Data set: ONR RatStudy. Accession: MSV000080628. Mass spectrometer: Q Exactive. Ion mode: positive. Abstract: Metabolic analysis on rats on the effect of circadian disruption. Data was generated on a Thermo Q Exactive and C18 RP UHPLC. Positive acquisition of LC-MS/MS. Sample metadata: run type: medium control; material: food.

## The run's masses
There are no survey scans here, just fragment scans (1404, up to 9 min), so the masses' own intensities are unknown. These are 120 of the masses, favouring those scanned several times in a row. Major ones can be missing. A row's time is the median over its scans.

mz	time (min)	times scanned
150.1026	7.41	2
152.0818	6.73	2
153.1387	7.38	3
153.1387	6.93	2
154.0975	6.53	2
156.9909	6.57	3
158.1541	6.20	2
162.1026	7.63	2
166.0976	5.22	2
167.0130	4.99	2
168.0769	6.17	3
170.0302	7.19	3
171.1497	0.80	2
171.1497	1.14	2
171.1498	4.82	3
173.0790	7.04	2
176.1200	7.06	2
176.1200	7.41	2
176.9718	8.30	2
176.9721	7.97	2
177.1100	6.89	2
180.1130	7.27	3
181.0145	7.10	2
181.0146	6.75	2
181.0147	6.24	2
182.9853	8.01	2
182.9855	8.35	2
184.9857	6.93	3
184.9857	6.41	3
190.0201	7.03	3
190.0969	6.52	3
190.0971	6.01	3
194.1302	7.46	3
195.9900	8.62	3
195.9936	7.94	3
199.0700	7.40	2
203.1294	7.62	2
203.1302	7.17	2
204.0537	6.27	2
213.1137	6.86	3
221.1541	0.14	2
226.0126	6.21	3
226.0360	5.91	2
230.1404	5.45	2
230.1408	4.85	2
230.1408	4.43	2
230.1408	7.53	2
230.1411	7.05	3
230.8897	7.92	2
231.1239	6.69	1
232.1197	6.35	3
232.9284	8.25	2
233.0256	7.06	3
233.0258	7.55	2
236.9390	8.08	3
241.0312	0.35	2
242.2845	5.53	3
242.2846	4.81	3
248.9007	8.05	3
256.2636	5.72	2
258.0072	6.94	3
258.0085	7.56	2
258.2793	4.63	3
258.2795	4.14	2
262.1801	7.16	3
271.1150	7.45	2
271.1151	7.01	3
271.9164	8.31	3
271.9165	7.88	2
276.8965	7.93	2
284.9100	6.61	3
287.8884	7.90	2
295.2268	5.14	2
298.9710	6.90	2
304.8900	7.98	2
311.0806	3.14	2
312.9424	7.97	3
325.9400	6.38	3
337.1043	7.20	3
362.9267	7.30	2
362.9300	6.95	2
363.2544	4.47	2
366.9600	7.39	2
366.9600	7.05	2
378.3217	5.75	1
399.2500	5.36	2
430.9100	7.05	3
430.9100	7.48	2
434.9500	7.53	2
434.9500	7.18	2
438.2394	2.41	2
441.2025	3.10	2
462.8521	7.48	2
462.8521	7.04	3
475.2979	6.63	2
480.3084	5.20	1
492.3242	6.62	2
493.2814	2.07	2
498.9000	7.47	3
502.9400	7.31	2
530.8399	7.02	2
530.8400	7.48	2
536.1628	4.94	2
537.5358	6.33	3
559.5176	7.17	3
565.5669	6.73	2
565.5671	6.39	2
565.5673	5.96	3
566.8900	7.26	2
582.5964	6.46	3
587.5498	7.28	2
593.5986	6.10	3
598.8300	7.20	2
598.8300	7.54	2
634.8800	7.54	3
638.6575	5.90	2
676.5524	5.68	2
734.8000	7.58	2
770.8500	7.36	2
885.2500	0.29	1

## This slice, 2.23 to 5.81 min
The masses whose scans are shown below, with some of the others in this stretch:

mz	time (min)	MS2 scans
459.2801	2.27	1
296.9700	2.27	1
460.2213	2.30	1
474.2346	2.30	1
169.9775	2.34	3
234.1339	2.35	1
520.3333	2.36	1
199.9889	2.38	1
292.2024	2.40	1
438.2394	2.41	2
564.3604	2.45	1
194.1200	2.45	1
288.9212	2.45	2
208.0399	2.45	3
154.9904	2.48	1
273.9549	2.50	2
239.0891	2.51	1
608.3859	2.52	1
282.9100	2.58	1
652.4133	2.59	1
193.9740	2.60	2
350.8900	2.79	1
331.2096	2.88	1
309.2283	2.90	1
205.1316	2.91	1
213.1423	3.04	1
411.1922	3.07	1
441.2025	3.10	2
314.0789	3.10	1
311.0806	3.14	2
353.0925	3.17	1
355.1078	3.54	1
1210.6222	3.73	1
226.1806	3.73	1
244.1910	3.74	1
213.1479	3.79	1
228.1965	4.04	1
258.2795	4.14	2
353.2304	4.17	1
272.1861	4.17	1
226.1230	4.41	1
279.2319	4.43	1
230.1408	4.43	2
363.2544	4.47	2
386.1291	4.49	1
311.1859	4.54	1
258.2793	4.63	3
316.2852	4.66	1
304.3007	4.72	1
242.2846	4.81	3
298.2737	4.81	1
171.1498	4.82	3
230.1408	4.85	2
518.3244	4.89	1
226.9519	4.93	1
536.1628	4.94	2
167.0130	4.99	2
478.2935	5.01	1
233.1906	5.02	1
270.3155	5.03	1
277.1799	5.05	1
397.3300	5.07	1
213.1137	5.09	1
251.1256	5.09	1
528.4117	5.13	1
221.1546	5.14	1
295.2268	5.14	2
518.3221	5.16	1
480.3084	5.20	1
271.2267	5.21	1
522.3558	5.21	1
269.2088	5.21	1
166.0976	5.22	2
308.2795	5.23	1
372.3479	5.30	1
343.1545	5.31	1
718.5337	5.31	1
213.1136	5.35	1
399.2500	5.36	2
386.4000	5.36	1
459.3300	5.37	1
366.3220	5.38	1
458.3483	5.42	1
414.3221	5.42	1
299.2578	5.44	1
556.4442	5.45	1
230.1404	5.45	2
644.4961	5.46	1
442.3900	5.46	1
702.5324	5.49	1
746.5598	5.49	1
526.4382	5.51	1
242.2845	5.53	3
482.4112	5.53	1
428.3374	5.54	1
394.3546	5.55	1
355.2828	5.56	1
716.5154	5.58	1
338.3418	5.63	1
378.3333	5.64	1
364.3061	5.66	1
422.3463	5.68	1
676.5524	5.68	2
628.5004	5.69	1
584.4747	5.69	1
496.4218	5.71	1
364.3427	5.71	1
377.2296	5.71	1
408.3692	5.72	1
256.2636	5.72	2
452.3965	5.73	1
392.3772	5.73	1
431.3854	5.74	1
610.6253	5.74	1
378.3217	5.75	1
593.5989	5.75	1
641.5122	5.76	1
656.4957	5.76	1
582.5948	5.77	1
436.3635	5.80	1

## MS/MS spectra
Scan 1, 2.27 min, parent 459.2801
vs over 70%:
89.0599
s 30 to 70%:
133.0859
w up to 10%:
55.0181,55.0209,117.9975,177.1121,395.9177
Likely decaethylene glycol, OCCOCCOCCOCCOCCOCCOCCOCCOCCOCCO (C20H42O11, [M+H]+). Confidence 0.90. Class: Organooxygen compounds.
Structure candidates for C20H42O11 [M+H]+, most likely first:
- decaethylene glycol, OCCOCCOCCOCCOCCOCCOCCOCCOCCOCCO: 0.90
- other: 0.10
Assigned peaks:
- 177.1121 C8H17O4+ (piece *CCOCCOCCOCCO)
- 133.0859 C6H13O3+ (piece *CCOCCOCCO)
- 89.0599 C4H9O2+ (piece *CCOCCO)

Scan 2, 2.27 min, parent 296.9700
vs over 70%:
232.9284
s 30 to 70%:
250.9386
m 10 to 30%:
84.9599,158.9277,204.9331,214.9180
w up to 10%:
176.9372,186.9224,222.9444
Likely inorganic or metal-containing ion. Confidence 0.80.

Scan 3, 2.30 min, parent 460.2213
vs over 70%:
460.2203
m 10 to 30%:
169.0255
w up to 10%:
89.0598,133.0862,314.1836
Best ion formula, uncertain: C25H31N3NaO4+. Confidence 0.63.
Structure candidates for C25H31N3O4 [M+Na]+, most likely first:
- O=C1CC(c2ccc(O)cc2)NCCCN(C(=O)C=Cc2ccc(O)cc2)CCCCN1: 0.11
- Dicoumaroyl Spermidine, O=C(C=Cc1ccc(O)cc1)NCCCCNCCCNC(=O)C=Cc1ccc(O)cc1: 0.05
- other: 0.84
Assigned peaks:
- 460.2203 C25H31N3NaO4+ precursor
- 314.1836 C16H25N3NaO2+ (C9H6O2 lost)

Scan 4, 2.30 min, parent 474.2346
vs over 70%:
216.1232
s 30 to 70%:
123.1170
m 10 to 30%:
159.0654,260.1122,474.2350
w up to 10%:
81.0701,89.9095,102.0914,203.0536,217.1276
Best ion formula, uncertain: C22H36NO10+. Confidence 0.50.
Assigned peaks:
- 474.2350 C22H36NO10+ precursor
- 260.1122 C11H18NO6+
- 216.1232 C10H18NO4+
- 159.0654 C7H11O4+
- 123.1170 C9H15+
- 102.0914 C5H12NO+
- 81.0701 C6H9+

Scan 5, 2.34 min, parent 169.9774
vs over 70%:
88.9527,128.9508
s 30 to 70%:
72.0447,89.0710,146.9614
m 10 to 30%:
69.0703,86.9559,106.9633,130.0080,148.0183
Likely inorganic or metal-containing ion. This scan alone may not settle the call. Confidence 0.78.

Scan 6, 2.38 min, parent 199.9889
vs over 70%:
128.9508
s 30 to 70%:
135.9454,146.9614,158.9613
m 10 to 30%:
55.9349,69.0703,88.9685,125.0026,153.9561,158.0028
Likely inorganic or metal-containing ion. Confidence 0.80.

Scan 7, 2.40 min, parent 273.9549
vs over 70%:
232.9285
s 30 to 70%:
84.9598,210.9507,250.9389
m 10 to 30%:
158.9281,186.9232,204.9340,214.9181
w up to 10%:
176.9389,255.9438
Likely inorganic or metal-containing ion. Confidence 0.80.

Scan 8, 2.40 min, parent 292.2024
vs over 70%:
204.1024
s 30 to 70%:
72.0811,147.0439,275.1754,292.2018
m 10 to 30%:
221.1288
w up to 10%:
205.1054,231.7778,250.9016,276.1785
C16H26N3O2+; most likely C16H25N3O2 as [M+H]+. No structure assigned. Confidence 0.96.
Structure candidates for C16H25N3O2 [M+H]+, most likely first:
- NCCCCNCCCNC(=O)C=Cc1ccc(O)cc1 (in silico): 0.19
- p-Coumaroyl spermidine, NCCCNCCCCNC(=O)C=Cc1ccc(O)cc1: 0.13
- other: 0.68
Assigned peaks:
- 292.2018 C16H26N3O2+ precursor
- 275.1754 C16H23N2O2+ (NH3 lost)
- 221.1288 C12H17N2O2+ (C4H9N lost)
- 204.1024 C12H14NO2+ (C4H12N2 lost)
- 147.0439 C9H7O2+ (C7H19N3 lost)
- 72.0811 C4H10N+

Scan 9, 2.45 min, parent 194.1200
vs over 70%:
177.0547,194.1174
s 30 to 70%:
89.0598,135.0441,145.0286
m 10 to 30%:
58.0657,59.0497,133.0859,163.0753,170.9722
By mass alone: 89.0598 C4H9O2+, 59.0497 C3H7O+, 58.0657 C3H8N+. Often a marker: 89.0598 (polyethylene glycol unit); isomers are possible.

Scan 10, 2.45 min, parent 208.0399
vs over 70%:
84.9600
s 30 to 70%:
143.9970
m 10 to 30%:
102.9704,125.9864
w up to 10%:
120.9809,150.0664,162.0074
Reads as calcium adduct ion (CaC7H10N3O2+). Confidence 0.80.

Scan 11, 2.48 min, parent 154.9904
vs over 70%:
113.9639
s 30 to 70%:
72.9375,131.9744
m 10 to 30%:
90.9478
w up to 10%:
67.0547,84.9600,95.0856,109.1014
Likely inorganic or metal-containing ion. Confidence 0.80.

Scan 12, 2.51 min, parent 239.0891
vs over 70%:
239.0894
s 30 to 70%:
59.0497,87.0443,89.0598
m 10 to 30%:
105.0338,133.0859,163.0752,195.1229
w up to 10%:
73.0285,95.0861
C10H16NaO5+; most likely C10H16O5 as [M+Na]+. No structure assigned. This scan alone may not settle the call. Confidence 0.77.
Assigned peaks:
- 239.0894 C10H16NaO5+ precursor
- 163.0752 C10H11O2+
- 133.0859 C6H13O3+ (C4H3NaO2 lost)
- 105.0338 C7H5O+
- 95.0861 C7H11+ (C3H5NaO5 lost)
- 89.0598 C4H9O2+ (C6H7NaO3 lost)
- 87.0443 C4H7O2+ (C6H9NaO3 lost)
- 73.0285 C3H5O2+ (C7H11NaO3 lost)
- 59.0497 C3H7O+ (C7H9NaO4 lost)

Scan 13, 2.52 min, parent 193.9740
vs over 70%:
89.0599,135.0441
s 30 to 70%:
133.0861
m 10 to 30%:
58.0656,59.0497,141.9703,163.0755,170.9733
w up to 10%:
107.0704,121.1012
Unknown.

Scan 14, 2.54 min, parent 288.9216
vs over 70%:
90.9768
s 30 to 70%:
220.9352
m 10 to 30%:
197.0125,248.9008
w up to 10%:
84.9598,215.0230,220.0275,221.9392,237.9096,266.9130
Likely inorganic or metal-containing ion. Confidence 0.80.

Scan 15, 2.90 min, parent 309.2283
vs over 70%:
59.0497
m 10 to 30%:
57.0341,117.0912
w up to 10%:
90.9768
C15H33O6+; most likely C15H32O6 as [M+H]+. No structure assigned. Confidence 0.99. Class: Organooxygen compounds.
Structure candidates for C15H32O6 [M+H]+, most likely first:
- PPG (5), CC(O)COC(C)COC(C)COC(C)COC(C)CO: 0.28
- CC(O)COCC(C)OC(C)COCC(C)OC(C)CO: 0.08
- CC(O)COC(C)COCC(C)OCC(C)OCC(C)O: 0.04
- OCCCOCCCOCCCOCCCOCCCO: 0.03
- other: 0.57
Assigned peaks:
- 117.0912 C6H13O2+ (C9H20O4 lost)
- 59.0497 C3H7O+
- 57.0341 C3H5O+

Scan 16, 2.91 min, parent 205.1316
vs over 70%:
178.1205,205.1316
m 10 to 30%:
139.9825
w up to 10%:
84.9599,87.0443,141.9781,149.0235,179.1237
Ion formula C10H18N2NaO+; adduct and structure open. Confidence 0.94.
Assigned peaks:
- 205.1316 C10H18N2NaO+ precursor
- 178.1205 C9H17NNaO+ (HCN lost)

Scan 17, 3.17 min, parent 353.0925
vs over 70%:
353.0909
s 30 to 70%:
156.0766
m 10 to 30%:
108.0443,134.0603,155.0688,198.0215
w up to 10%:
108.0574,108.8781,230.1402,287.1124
C14H17N4O5S+; most likely C14H16N4O5S as [M+H]+. No structure assigned. Confidence 0.96.
Structure candidates for C14H16N4O5S [M+H]+, most likely first:
- COc1cc(NS(=O)(=O)c2ccc(NC(C)=O)cc2)nc(OC)n1: 0.47
- N4-Acetylsulfadimethoxine, COc1cc(OC)nc(NS(=O)(=O)c2ccc(NC(C)=O)cc2)n1: 0.13
- N4-Acetylsulfadoxine, COc1ncnc(NS(=O)(=O)c2ccc(NC(C)=O)cc2)c1OC: 0.04
- other: 0.36
Assigned peaks:
- 353.0909 C14H17N4O5S+ precursor
- 287.1124 C14H15N4O3+ (H2O2S lost)
- 198.0215 C8H8NO3S+ (C6H9N3O2 lost)
- 156.0766 C6H10N3O2+ (C8H7NO3S lost)
- 155.0688 C6H9N3O2+•
- 134.0603 C8H8NO+
- 108.0574 C7H8O+•
- 108.0443 C6H6NO+

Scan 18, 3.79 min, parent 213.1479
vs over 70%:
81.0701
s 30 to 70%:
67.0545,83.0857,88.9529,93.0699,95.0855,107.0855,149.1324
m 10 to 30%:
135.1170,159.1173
Ion formula C12H21O3+; adduct and structure open. Confidence 1.00.
Assigned peaks:
- 159.1173 C12H15+ (3 H2O lost)
- 149.1324 C11H17+ (CH2O2 + H2O lost)
- 135.1170 C10H15+ (C2H6O3 lost)
- 107.0855 C8H11+ (C4H10O3 lost)
- 95.0855 C7H11+ (C5H10O3 lost)
- 93.0699 C7H9+ (C5H12O3 lost)
- 83.0857 C6H11+ (C6H10O3 lost)
- 81.0701 C6H9+ (C6H12O3 lost)
- 67.0545 C5H7+ (C7H14O3 lost)

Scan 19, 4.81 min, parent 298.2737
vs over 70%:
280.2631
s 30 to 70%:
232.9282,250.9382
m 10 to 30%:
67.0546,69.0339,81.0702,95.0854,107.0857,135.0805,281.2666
Ion formula C18H36NO2+; adduct and structure open. Confidence 0.94.
Assigned peaks:
- 280.2631 C18H34NO+ (H2O lost)
- 135.0805 C9H11O+
- 107.0857 C8H11+
- 95.0854 C7H11+
- 81.0702 C6H9+
- 69.0339 C4H5O+
- 67.0546 C5H7+

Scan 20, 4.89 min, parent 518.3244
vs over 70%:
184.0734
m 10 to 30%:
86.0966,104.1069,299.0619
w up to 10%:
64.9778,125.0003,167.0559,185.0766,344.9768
Fragments are those of a lysophosphatidylcholine. Mass fits LPC 18:3, C26H48NO7P, as [M+H]+. The chain is known only by its carbons and double bonds.
Assigned peaks:
- 184.0734 C5H15NO4P+
- 104.1069 C5H14NO+
- 86.0966 C5H12N+

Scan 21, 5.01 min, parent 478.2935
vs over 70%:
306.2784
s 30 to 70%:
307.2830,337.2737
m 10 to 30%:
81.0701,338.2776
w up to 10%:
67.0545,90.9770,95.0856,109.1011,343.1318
Level 3: LPE 18:2 | C23H44NO7P | [M+H]+.
Assigned peaks:
- 337.2737 C21H37O3+ (C2H8NO4P lost)
- 306.2784 C20H36NO+ (C3H9O6P lost)
- 109.1011 C8H13+
- 95.0856 C7H11+
- 81.0701 C6H9+
- 67.0545 C5H7+

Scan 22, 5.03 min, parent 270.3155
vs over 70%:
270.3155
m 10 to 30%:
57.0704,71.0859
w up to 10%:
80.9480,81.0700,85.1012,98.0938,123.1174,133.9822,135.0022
Ion formula C18H40N+; adduct and structure open. Confidence 0.98.
Assigned peaks:
- 270.3155 C18H40N+ precursor
- 85.1012 C6H13+ (C12H27N lost)
- 71.0859 C5H11+ (C13H29N lost)
- 57.0704 C4H9+

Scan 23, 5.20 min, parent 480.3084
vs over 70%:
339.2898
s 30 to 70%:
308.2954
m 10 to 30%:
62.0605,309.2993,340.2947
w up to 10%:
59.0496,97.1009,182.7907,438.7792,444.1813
[M+H]+ of LPE 18:1, C23H46NO7P (rule-based lipid annotation). The chain is known only by its carbons and double bonds.
Assigned peaks:
- 339.2898 C21H39O3+ (C2H8NO4P lost)
- 308.2954 C20H38NO+ (C3H9O6P lost)
- 97.1009 C7H13+
- 62.0605 C2H8NO+
- 59.0496 C3H7O+

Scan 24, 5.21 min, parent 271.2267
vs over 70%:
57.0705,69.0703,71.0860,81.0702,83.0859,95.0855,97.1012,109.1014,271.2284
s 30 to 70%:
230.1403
Level 3: related to FA 14:1, with +C2H4O (+44.0262 Da). Ion C16H31O3+, neutral C16H30O3. The scaffold is a hypothesis.
Assigned peaks:
- 271.2284 C16H31O3+ precursor
- 109.1014 C8H13+ (C8H18O3 lost)
- 97.1012 C7H13+ (C9H18O3 lost)
- 95.0855 C7H11+ (C9H20O3 lost)
- 83.0859 C6H11+ (C10H20O3 lost)
- 81.0702 C6H9+ (C10H22O3 lost)
- 71.0860 C5H11+
- 69.0703 C5H9+
- 57.0705 C4H9+

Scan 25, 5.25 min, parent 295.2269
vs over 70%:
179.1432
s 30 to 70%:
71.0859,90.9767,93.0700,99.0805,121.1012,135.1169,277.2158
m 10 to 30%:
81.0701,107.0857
[M+H]+ of FA 18:3;O, C18H30O3; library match, given at the level the spectrum supports.
Assigned peaks:
- 277.2158 C18H29O2+ (H2O lost)
- 179.1432 C12H19O+ (C6H12O2 lost)
- 135.1169 C10H15+ (C8H16O3 lost)
- 121.1012 C9H13+ (C9H18O3 lost)
- 107.0857 C8H11+ (C10H20O3 lost)
- 99.0805 C6H11O+ (C12H20O2 lost)
- 93.0700 C7H9+
- 81.0701 C6H9+
- 71.0859 C5H11+

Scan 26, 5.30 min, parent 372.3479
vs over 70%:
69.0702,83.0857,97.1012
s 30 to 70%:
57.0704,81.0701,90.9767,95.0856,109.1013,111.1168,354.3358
Ion formula C22H46NO3+; adduct and structure open. Confidence 0.99.
Assigned peaks:
- 354.3358 C22H44NO2+ (H2O lost)
- 111.1168 C8H15+
- 109.1013 C8H13+
- 97.1012 C7H13+
- 95.0856 C7H11+
- 83.0857 C6H11+
- 81.0701 C6H9+
- 69.0702 C5H9+
- 57.0704 C4H9+

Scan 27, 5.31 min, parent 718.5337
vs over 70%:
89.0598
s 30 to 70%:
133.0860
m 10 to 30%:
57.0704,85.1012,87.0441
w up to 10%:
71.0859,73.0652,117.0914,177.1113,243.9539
C35H76NO13+; most likely C35H72O13 as [M+NH4]+. No structure assigned. Confidence 0.97.
Structure candidates for C35H72O13 [M+NH4]+, most likely first:
- CCCCCCCCCCCOCCOCCOCCOCCOCCOCCOCCOCCOCCOCCOCCOCCO: 0.48
- other: 0.52
Assigned peaks:
- 177.1113 C8H17O4+
- 133.0860 C6H13O3+
- 117.0914 C6H13O2+
- 89.0598 C4H9O2+
- 87.0441 C4H7O2+
- 85.1012 C6H13+
- 73.0652 C4H9O+
- 71.0859 C5H11+
- 57.0704 C4H9+

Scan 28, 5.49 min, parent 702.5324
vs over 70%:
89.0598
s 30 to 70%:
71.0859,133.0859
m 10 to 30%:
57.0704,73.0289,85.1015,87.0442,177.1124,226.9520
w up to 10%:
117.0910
C35H76NO12+; most likely C35H72O12 as [M+NH4]+. No structure assigned. Confidence 0.93. Class: Organooxygen compounds.
Assigned peaks:
- 177.1124 C8H17O4+
- 133.0859 C6H13O3+
- 117.0910 C6H13O2+
- 89.0598 C4H9O2+
- 87.0442 C4H7O2+
- 85.1015 C6H13+
- 73.0289 C3H5O2+
- 71.0859 C5H11+
- 57.0704 C4H9+

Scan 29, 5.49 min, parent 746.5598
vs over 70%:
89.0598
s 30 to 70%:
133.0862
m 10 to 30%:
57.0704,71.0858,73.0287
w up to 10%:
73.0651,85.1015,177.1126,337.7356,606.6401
C37H80NO13+; most likely C37H76O13 as [M+NH4]+. No structure assigned. Confidence 0.94.
Assigned peaks:
- 177.1126 C8H17O4+
- 133.0862 C6H13O3+
- 89.0598 C4H9O2+
- 85.1015 C6H13+
- 73.0651 C4H9O+
- 73.0287 C3H5O2+
- 71.0858 C5H11+
- 57.0704 C4H9+

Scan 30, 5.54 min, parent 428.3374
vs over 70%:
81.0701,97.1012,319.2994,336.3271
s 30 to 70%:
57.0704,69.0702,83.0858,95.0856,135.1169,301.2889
Ion formula C24H46NO5+; adduct and structure open. Confidence 0.93.
Assigned peaks:
- 336.3271 C22H42NO+ (C2H4O4 lost)
- 319.2994 C22H39O+ (C2H7NO4 lost)
- 301.2889 C22H37+
- 135.1169 C10H15+
- 97.1012 C7H13+
- 95.0856 C7H11+
- 83.0858 C6H11+
- 81.0701 C6H9+
- 69.0702 C5H9+
- 57.0704 C4H9+

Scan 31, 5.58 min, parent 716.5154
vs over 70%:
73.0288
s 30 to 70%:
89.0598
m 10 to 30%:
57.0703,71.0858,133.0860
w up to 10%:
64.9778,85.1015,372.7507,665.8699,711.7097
C35H74NO13+; most likely C35H70O13 as [M+NH4]+. No structure assigned. Confidence 0.96.
Structure candidates for C35H70O13 [M+NH4]+, most likely first:
- CCCCCCCCOCCOCCOCCOCCOCCOCCOCCOCCOCCOCCOCCC(=O)OC(C)(C)C: 0.08
- CCCCCCCCCCCCOCCOCCOCCOCCOCCOCCOCCOCCOCCOCCOCCC(=O)O: 0.03
- other: 0.89
Assigned peaks:
- 133.0860 C6H13O3+
- 89.0598 C4H9O2+
- 85.1015 C6H13+
- 73.0288 C3H5O2+
- 71.0858 C5H11+
- 57.0703 C4H9+

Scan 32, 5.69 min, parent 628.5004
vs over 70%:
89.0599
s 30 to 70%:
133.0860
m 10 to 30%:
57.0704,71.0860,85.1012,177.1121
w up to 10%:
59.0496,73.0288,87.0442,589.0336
C32H70NO10+; most likely C32H66O10 as [M+NH4]+. No structure assigned. Confidence 0.96. Class: Organooxygen compounds.
Structure candidates for C32H66O10 [M+NH4]+, most likely first:
- CCCCCCCCCCCCCCOCCOCCOCCOCCOCCOCCOCCOCCOCCO: 0.50
- other: 0.50
Assigned peaks:
- 177.1121 C8H17O4+
- 133.0860 C6H13O3+
- 89.0599 C4H9O2+
- 87.0442 C4H7O2+
- 85.1012 C6H13+
- 73.0288 C3H5O2+
- 71.0860 C5H11+
- 59.0496 C3H7O+
- 57.0704 C4H9+

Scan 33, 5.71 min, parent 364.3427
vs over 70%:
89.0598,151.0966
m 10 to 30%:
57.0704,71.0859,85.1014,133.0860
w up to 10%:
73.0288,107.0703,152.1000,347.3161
[M+NH4]+ of C20H42O4; a weak lead is 2-[2-(2-tetradecoxyethoxy)ethoxy]ethanol, CCCCCCCCCCCCCCOCCOCCOCCO or something close to it. Confidence 0.59.
Assigned peaks:
- 347.3161 C20H43O4+ (NH3 lost)
- 151.0966 C6H15O4+
- 107.0703 C4H11O3+
- 85.1014 C6H13+
- 73.0288 C3H5O2+
- 71.0859 C5H11+
- 57.0704 C4H9+

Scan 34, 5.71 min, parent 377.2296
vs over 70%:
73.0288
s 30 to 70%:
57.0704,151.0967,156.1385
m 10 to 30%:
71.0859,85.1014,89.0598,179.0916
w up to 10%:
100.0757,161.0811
By mass alone: 89.0598 C4H9O2+, 85.1014 C6H13+, 73.0288 C3H5O2+, 71.0859 C5H11+, 57.0704 C4H9+. Often a marker: 89.0598 (polyethylene glycol unit); isomers are possible. Tentative formulas, best first: C17H33N2O7+ 0.34.

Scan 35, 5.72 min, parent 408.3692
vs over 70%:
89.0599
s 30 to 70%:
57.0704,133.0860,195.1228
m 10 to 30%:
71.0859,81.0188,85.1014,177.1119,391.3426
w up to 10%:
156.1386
[M+NH4]+ of C22H46O5; a weak lead is 2-[2-[2-(2-tetradecoxyethoxy)ethoxy]ethoxy]ethanol, CCCCCCCCCCCCCCOCCOCCOCCOCCO or something close to it. Confidence 0.69.
Assigned peaks:
- 391.3426 C22H47O5+ (NH3 lost)
- 195.1228 C8H19O5+
- 156.1386 C9H18NO+
- 85.1014 C6H13+
- 71.0859 C5H11+
- 57.0704 C4H9+

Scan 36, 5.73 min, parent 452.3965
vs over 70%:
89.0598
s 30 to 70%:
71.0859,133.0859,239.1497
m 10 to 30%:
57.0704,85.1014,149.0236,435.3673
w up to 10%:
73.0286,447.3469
C24H54NO6+; most likely C24H50O6 as [M+NH4]+. No structure assigned. This scan alone may not settle the call. Confidence 0.92.
Structure candidates for C24H50O6 [M+NH4]+, most likely first:
- CCCCCCCCCCCCCCOCCOCCOCCOCCOCCO: 0.49
- other: 0.51
Assigned peaks:
- 435.3673 C24H51O6+ (NH3 lost)
- 239.1497 C10H23O6+
- 85.1014 C6H13+
- 73.0286 C3H5O2+
- 71.0859 C5H11+
- 57.0704 C4H9+

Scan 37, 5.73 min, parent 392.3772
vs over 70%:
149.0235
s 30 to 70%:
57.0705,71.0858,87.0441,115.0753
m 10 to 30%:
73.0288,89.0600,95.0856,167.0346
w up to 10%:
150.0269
By mass alone: 95.0856 C7H11+, 89.0600 C4H9O2+, 87.0441 C4H7O2+, 73.0288 C3H5O2+, 71.0858 C5H11+, 57.0705 C4H9+. Often a marker: 89.0600 (polyethylene glycol unit); isomers are possible.

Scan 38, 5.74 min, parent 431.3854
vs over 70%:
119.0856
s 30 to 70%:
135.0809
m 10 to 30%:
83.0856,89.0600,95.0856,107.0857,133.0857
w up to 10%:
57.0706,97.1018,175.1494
By mass alone: 135.0809 C9H11O+, 119.0856 C9H11+, 107.0857 C8H11+, 97.1018 C7H13+, 95.0856 C7H11+, 89.0600 C4H9O2+, 83.0856 C6H11+, 57.0706 C4H9+. Often a marker: 89.0600 (polyethylene glycol unit); isomers are possible.

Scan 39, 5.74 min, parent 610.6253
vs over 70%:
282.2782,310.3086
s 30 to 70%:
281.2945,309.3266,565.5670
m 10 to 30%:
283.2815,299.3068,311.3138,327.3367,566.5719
Precursor loses C2H7N to 565.5670.

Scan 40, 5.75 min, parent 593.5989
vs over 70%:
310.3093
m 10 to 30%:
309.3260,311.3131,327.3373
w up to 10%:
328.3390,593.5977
[M+H]+ of C38H76N2O2; probably CCCCCCCCCCCCCCCCCC(=O)NCCNC(=O)CCCCCCCCCCCCCCCCC or a near isomer. Confidence 0.75.
Assigned peaks:
- 593.5977 C38H77N2O2+ precursor
- 327.3373 C20H43N2O+
- 310.3093 C20H40NO+
- 309.3260 C20H41N2+

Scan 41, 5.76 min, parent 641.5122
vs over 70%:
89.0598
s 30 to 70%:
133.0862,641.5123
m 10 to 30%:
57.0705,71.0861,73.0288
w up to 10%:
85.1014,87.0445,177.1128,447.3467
By mass alone: 89.0598 C4H9O2+, 87.0445 C4H7O2+, 85.1014 C6H13+, 73.0288 C3H5O2+, 71.0861 C5H11+, 57.0705 C4H9+. Often a marker: 89.0598 (polyethylene glycol unit); isomers are possible.

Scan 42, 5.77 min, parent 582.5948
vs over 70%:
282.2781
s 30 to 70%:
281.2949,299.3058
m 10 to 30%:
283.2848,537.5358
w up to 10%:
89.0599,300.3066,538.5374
Best ion formula, uncertain: C36H76N3O2+. Confidence 0.58.
Structure candidates for C36H72N2O2 [M+NH4]+, most likely first:
- N-[2-(hexadecanoylamino)ethyl]octadecanamide, CCCCCCCCCCCCCCCCCC(=O)NCCNC(=O)CCCCCCCCCCCCCCC: 0.16
- other: 0.84
Assigned peaks:
- 537.5358 C34H69N2O2+ (C2H7N lost)
- 299.3058 C18H39N2O+
- 282.2781 C18H36NO+
- 281.2949 C18H37N2+

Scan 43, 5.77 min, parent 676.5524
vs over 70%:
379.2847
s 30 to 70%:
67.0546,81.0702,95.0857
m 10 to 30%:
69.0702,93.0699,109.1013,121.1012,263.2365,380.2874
Best ion formula, uncertain: C41H74NO6+.
Assigned peaks:
- 379.2847 C23H39O4+
- 263.2365 C18H31O+
- 121.1012 C9H13+
- 109.1013 C8H13+
- 95.0857 C7H11+
- 93.0699 C7H9+
- 81.0702 C6H9+
- 69.0702 C5H9+
- 67.0546 C5H7+

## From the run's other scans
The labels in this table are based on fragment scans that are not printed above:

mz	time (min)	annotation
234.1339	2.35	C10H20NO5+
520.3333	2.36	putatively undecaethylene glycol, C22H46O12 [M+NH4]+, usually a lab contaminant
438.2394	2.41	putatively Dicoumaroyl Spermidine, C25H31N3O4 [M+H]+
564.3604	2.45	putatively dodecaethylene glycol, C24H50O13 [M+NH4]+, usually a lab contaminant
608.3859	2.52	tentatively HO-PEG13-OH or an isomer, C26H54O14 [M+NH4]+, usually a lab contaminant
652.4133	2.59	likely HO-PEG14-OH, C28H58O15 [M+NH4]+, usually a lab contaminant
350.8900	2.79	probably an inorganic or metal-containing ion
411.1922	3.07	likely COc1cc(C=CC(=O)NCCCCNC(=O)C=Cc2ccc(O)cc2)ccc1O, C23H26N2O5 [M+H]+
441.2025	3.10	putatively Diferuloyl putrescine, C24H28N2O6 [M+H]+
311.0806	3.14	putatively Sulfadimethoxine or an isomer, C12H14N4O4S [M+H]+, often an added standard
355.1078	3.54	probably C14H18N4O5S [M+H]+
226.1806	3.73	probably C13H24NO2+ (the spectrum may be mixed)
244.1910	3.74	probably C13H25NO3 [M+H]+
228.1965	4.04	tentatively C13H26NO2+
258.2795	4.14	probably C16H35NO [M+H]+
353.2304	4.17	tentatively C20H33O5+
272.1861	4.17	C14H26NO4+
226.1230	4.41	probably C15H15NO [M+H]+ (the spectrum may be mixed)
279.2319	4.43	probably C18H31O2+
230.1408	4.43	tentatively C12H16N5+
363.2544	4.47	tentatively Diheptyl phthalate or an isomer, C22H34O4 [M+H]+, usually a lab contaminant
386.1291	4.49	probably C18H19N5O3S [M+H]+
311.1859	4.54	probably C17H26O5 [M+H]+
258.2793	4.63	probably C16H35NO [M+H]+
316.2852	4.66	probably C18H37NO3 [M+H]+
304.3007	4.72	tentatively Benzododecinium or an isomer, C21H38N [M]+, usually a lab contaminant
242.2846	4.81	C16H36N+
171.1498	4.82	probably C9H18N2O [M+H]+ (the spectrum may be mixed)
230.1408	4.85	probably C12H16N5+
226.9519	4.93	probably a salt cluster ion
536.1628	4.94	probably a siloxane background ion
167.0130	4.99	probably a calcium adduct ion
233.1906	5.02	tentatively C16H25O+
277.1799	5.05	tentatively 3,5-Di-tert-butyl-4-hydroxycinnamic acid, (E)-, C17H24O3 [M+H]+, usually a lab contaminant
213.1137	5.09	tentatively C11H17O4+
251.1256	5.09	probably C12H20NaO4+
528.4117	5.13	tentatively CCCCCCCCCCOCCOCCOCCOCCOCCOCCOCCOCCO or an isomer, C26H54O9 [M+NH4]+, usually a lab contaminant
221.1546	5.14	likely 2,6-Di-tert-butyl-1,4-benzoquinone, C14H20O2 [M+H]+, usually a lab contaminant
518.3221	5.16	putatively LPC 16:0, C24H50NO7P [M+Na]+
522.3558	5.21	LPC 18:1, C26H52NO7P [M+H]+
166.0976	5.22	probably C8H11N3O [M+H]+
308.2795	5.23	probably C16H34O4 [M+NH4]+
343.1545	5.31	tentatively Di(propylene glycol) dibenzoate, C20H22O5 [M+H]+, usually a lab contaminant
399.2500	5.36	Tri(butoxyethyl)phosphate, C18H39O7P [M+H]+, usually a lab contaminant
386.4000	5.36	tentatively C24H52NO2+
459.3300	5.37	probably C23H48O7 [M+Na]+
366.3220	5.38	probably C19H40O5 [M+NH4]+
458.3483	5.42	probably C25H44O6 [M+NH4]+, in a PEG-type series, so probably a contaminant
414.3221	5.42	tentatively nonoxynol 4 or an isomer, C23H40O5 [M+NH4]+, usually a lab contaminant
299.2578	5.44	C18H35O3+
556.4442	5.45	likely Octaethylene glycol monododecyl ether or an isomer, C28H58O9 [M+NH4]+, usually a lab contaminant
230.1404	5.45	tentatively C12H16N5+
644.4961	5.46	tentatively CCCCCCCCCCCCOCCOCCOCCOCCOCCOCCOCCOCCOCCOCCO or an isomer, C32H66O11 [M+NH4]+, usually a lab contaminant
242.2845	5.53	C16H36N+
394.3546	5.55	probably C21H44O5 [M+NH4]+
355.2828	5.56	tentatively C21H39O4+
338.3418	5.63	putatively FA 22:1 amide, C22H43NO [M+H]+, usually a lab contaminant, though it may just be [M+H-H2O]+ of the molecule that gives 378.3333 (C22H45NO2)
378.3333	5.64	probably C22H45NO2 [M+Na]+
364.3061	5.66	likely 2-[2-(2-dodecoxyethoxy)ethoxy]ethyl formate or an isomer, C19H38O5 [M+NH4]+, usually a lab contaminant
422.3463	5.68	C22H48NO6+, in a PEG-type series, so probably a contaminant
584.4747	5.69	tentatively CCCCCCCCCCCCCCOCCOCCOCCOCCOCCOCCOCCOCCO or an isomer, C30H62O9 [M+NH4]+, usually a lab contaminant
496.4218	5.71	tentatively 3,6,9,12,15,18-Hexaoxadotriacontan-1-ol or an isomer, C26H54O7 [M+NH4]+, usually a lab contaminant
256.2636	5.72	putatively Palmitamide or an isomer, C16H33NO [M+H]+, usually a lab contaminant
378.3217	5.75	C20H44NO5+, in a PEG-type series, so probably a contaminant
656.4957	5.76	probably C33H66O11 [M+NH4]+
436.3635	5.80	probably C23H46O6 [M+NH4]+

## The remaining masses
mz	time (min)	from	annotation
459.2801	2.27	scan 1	likely decaethylene glycol, C20H42O11 [M+H]+, usually a lab contaminant
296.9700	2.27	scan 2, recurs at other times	probably an inorganic or metal-containing ion (perhaps background, or a peak's tail)
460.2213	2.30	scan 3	tentatively C25H31N3NaO4+
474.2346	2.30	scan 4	tentatively C22H36NO10+
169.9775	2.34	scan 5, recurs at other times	probably an inorganic or metal-containing ion (perhaps background, or a peak's tail)
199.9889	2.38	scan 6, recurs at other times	probably an inorganic or metal-containing ion (perhaps background, or a peak's tail)
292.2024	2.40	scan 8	probably C16H25N3O2 [M+H]+
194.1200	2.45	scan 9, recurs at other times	not assigned (perhaps background, or a peak's tail)
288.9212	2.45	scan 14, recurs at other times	probably an inorganic or metal-containing ion (perhaps background, or a peak's tail)
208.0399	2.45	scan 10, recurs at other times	probably a calcium adduct ion (perhaps background, or a peak's tail)
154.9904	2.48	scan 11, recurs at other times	probably an inorganic or metal-containing ion (perhaps background, or a peak's tail)
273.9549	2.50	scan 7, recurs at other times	probably an inorganic or metal-containing ion (perhaps background, or a peak's tail)
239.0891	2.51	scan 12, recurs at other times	probably C10H16O5 [M+Na]+ (perhaps background, or a peak's tail)
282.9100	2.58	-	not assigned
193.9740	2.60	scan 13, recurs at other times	not assigned (perhaps background, or a peak's tail)
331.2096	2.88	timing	probably [M+Na]+ of the molecule that gives 309.2283 (C15H32O6)
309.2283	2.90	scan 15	probably C15H32O6 [M+H]+
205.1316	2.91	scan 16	C10H18N2NaO+
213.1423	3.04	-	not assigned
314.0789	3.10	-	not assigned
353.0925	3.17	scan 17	probably C14H16N4O5S [M+H]+
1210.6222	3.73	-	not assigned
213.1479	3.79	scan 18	C12H21O3+
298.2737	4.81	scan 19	C18H36NO2+
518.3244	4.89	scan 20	LPC 18:3, C26H48NO7P [M+H]+
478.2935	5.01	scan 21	LPE 18:2, C23H44NO7P [M+H]+
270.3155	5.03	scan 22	C18H40N+
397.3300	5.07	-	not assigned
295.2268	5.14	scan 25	putatively FA 18:3;O, C18H30O3 [M+H]+
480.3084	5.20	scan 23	LPE 18:1, C23H46NO7P [M+H]+
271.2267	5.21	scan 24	C16H31O3+
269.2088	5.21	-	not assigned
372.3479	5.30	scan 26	C22H46NO3+
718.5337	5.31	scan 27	probably C35H72O13 [M+NH4]+, in a PEG-type series, so probably a contaminant
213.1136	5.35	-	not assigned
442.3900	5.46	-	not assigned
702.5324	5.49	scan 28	probably C35H72O12 [M+NH4]+
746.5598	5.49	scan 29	probably C37H76O13 [M+NH4]+
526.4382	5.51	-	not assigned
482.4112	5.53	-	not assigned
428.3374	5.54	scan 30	C24H46NO5+
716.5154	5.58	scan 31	probably C35H70O13 [M+NH4]+
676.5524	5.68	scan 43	tentatively C41H74NO6+
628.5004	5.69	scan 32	probably C32H66O10 [M+NH4]+
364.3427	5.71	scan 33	tentatively 2-[2-(2-tetradecoxyethoxy)ethoxy]ethanol or an isomer, C20H42O4 [M+NH4]+, usually a lab contaminant
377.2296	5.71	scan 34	not assigned
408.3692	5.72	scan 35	tentatively 2-[2-[2-(2-tetradecoxyethoxy)ethoxy]ethoxy]ethanol or an isomer, C22H46O5 [M+NH4]+, usually a lab contaminant
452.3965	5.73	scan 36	probably C24H50O6 [M+NH4]+
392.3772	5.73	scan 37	not assigned
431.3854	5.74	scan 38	not assigned
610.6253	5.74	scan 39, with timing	probably [M+NH4]+ of the molecule that gives 593.5989 (C38H76N2O2), usually a lab contaminant
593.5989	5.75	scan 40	likely CCCCCCCCCCCCCCCCCC(=O)NCCNC(=O)CCCCCCCCCCCCCCCCC or an isomer, C38H76N2O2 [M+H]+, usually a lab contaminant
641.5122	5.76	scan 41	not assigned
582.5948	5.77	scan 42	tentatively C36H76N3O2+

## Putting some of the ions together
- At 2.90 min, 2 masses probably come from one molecule, C15H32O6: 309.2283 [M+H]+ and 331.2096 [M+Na]+.
- At 5.75 min, 2 masses probably come from one molecule, likely CCCCCCCCCCCCCCCCCC(=O)NCCNC(=O)CCCCCCCCCCCCCCCCC or an isomer (C38H76N2O2), usually a lab contaminant: 593.5989 [M+H]+ and 610.6253 [M+NH4]+.